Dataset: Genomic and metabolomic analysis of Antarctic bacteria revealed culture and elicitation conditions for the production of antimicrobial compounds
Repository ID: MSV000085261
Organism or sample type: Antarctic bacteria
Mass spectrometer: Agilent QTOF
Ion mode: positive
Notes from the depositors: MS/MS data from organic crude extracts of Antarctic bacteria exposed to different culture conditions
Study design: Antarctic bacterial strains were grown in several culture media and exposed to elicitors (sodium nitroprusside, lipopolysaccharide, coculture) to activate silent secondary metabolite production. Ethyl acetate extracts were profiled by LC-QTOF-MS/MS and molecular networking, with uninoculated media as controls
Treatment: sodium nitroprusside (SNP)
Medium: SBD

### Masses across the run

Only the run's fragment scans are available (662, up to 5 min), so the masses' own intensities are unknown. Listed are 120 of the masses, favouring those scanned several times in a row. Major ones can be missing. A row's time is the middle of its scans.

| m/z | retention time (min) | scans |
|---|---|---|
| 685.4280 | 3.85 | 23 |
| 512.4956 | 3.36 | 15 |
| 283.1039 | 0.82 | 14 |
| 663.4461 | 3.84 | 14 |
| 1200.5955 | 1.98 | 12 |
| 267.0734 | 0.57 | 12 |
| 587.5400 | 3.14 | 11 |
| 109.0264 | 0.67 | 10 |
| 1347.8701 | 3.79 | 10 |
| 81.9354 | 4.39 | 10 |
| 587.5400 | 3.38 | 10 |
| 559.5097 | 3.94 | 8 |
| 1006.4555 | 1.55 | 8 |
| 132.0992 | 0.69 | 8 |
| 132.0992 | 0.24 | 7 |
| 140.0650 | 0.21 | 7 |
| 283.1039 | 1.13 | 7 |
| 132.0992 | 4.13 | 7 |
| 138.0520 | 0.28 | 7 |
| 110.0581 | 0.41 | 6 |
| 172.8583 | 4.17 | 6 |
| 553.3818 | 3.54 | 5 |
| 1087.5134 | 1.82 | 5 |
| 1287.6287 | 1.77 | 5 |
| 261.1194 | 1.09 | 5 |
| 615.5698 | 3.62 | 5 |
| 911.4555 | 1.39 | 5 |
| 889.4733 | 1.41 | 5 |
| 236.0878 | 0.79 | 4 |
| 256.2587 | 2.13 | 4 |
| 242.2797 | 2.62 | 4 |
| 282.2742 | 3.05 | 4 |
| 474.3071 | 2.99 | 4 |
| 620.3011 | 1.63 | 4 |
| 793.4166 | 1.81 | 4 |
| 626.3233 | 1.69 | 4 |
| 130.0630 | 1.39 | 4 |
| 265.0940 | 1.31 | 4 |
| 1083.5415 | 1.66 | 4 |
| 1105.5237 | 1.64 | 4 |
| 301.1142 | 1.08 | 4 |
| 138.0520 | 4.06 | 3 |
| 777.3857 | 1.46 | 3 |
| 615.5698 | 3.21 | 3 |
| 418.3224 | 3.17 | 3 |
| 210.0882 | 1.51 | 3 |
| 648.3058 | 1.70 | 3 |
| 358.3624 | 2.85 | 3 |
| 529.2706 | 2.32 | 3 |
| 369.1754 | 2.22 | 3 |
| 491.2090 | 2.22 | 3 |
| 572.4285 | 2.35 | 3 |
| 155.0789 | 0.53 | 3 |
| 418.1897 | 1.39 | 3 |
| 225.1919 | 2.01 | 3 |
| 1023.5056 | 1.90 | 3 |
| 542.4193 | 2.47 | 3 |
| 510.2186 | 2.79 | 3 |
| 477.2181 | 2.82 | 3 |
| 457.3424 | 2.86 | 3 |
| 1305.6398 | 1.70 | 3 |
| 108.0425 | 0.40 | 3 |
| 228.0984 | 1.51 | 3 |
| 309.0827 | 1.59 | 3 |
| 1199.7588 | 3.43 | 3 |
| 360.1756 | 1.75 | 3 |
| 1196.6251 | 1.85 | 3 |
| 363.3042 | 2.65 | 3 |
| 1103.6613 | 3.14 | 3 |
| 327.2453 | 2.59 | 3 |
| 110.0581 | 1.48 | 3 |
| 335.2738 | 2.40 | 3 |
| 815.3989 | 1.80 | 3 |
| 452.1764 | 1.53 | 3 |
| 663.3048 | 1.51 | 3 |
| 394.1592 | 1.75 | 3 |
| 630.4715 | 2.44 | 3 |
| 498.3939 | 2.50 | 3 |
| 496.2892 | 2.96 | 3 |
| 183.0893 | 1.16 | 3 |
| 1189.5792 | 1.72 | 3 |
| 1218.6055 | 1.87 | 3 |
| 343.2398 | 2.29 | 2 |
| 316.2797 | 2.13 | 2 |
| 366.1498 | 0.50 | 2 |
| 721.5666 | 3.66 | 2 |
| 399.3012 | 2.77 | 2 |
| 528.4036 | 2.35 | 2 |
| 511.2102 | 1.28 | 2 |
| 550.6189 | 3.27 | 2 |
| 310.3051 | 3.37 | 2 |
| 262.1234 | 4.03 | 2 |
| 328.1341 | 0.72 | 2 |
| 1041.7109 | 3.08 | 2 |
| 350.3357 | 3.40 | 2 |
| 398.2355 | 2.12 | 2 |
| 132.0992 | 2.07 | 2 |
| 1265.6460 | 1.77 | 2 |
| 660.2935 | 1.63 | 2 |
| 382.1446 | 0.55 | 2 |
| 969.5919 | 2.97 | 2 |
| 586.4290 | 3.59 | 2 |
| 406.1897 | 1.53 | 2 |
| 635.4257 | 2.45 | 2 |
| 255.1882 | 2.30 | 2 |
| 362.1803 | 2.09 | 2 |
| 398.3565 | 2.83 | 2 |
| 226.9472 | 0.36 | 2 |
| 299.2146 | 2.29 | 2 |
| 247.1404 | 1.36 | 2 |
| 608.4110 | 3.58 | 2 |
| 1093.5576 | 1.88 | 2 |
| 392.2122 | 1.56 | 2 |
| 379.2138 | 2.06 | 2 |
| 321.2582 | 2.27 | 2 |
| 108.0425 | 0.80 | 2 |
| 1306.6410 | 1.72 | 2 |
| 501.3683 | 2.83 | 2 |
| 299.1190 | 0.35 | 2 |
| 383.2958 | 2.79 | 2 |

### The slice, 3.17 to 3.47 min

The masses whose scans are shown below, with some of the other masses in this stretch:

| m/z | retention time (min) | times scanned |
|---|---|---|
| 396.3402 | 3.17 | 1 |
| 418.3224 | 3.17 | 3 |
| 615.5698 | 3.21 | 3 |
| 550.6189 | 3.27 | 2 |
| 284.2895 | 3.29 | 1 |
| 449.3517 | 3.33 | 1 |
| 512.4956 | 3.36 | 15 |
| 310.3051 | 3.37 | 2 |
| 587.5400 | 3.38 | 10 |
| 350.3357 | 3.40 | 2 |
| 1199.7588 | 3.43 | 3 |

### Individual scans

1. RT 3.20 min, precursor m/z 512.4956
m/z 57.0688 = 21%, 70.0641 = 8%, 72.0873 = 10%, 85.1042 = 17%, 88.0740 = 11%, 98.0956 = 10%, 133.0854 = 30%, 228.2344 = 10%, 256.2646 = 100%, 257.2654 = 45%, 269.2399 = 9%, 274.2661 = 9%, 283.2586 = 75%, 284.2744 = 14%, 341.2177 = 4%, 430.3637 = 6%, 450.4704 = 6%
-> Low-mass fragments fit 98.0956 C6H12N+, 88.0740 C4H10NO+, 70.0641 C4H8N+, 57.0688 C4H9+. No confident formula. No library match.

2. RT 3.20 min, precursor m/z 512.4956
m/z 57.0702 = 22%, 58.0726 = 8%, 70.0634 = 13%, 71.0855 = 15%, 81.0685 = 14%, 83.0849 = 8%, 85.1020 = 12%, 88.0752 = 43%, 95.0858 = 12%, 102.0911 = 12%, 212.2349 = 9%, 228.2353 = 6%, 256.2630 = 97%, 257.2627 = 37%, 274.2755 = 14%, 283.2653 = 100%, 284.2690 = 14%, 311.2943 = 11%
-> Low-mass fragments fit 95.0858 C7H11+, 88.0752 C4H10NO+, 85.1020 C6H13+, 83.0849 C6H11+, 71.0855 C5H11+, 70.0634 C4H8N+, 57.0702 C4H9+. No confident formula. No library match.

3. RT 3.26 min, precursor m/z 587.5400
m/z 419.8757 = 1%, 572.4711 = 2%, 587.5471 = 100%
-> Ion formula C36H72N2NaO2+; adduct and structure open. Another ion of the same compound would help confirm this.

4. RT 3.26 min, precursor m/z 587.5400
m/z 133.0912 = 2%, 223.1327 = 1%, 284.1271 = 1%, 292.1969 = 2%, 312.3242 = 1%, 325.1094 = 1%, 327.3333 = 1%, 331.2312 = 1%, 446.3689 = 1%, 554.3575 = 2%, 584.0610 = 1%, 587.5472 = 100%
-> Ion formula C36H72N2NaO2+; adduct and structure open. Another ion of the same compound would help confirm this.

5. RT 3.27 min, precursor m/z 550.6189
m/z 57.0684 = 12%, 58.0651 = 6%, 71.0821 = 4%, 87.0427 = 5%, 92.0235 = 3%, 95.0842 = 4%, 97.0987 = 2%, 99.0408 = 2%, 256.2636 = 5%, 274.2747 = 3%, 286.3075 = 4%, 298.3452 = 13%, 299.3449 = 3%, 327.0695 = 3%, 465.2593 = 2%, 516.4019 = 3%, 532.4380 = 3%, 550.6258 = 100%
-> Low-mass fragments fit 87.0427 C4H7O2+, 58.0651 C3H8N+, 57.0684 C4H9+. No confident formula. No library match.

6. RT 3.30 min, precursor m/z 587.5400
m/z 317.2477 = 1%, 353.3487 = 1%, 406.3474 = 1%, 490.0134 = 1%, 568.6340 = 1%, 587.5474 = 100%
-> Ion formula C36H72N2NaO2+; adduct and structure open. Another ion of the same compound would help confirm this.

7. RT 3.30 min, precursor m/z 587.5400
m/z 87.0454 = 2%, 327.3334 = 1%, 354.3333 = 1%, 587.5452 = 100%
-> Tentatively N-[2-(hexadecanoylamino)ethyl]octadecanamide, CCCCCCCCCCCCCCCCCC(=O)NCCNC(=O)CCCCCCCCCCCCCCC or a related isomer (C36H72N2O2, [M+Na]+). Another ion of the same compound would help confirm this. (p = 0.55).
Peak assignments: 587.5452: C36H72N2NaO2+ precursor; 354.3333: C22H44NO2+; 327.3334: C20H43N2O+; 87.0454: C4H7O2+

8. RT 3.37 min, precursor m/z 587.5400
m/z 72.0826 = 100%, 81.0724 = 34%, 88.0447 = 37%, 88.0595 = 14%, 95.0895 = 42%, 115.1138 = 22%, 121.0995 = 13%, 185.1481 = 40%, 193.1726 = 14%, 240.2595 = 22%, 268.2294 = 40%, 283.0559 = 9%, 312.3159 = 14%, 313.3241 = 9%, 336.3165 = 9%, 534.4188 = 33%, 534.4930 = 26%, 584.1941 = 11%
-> Ion formula C36H72N2NaO2+; adduct and structure open. Another ion of the same compound would help confirm this.

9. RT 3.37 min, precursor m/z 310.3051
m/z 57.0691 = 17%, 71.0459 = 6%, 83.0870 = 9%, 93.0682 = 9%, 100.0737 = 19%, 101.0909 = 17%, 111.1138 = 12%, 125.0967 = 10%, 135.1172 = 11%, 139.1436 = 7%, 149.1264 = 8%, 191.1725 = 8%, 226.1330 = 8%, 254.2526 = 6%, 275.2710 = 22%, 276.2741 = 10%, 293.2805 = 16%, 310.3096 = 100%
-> Losses from the precursor: NH3 to 293.2805. Low-mass fragments fit 57.0691 C4H9+. No confident formula. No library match.

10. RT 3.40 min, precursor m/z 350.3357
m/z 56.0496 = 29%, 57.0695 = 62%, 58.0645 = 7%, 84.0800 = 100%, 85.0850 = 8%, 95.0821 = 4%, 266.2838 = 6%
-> Low-mass fragments fit 84.0800 C5H10N+, 58.0645 C3H8N+, 57.0695 C4H9+, 56.0496 C3H6N+. No confident formula. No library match.

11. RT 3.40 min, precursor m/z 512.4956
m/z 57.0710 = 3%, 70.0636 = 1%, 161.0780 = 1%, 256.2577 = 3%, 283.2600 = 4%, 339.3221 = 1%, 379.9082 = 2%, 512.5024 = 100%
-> Low-mass fragments fit 70.0636 C4H8N+, 57.0710 C4H9+. No confident formula. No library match.

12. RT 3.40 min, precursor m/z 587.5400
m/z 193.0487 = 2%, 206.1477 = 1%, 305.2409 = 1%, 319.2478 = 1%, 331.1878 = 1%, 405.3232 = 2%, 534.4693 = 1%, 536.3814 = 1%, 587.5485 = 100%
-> Best ion formula, uncertain: C36H72N2NaO2+. Another ion of the same compound would help confirm this.

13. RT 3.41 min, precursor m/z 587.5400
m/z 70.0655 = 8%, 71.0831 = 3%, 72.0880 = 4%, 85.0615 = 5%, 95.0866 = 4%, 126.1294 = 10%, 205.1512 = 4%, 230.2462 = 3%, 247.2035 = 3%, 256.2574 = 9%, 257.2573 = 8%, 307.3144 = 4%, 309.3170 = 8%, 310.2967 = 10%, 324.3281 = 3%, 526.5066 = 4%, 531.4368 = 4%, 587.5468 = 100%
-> Best ion formula, uncertain: C36H72N2NaO2+. Another ion of the same compound would help confirm this.

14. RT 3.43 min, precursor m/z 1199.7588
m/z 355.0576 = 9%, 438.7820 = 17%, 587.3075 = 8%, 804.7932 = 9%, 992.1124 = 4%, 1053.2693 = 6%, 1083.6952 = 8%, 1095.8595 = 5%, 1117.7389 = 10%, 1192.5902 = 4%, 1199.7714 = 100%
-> Best ion formula, uncertain: C73H108NaO12+. A better scan would help confirm this.

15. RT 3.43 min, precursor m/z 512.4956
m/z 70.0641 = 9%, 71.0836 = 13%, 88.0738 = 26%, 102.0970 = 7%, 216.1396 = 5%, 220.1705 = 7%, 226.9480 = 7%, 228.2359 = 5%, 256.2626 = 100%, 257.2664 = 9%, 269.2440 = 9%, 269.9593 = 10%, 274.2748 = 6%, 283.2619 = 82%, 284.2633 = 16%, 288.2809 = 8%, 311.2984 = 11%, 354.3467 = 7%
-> Tentatively 2-[dodecyl(2-hydroxyethyl)amino]ethyl hexadecanoate, CCCCCCCCCCCCCCCC(=O)OCCN(CCO)CCCCCCCCCCCC or a related isomer (C32H65NO3, [M+H]+). (p = 0.53).
Peak assignments: 283.2619: C18H35O2+; 274.2748: C16H36NO2+; 269.2440: C17H33O2+; 256.2626: C16H34NO+; 88.0738: C4H10NO+; 71.0836: C5H11+; 70.0641: C4H8N+

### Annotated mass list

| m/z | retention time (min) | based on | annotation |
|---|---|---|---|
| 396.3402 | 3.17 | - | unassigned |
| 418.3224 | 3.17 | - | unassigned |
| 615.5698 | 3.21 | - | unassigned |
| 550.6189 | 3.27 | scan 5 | unassigned |
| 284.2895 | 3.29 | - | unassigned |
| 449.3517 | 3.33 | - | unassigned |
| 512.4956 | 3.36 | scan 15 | tentatively 2-[dodecyl(2-hydroxyethyl)amino]ethyl hexadecanoate or an isomer, C32H65NO3 [M+H]+ |
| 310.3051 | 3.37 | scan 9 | unassigned |
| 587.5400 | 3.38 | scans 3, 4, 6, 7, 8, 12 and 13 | tentatively N-[2-(hexadecanoylamino)ethyl]octadecanamide or an isomer, C36H72N2O2 [M+Na]+, usually a lab contaminant |
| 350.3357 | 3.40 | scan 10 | unassigned |
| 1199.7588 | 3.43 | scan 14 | tentatively C73H108NaO12+ |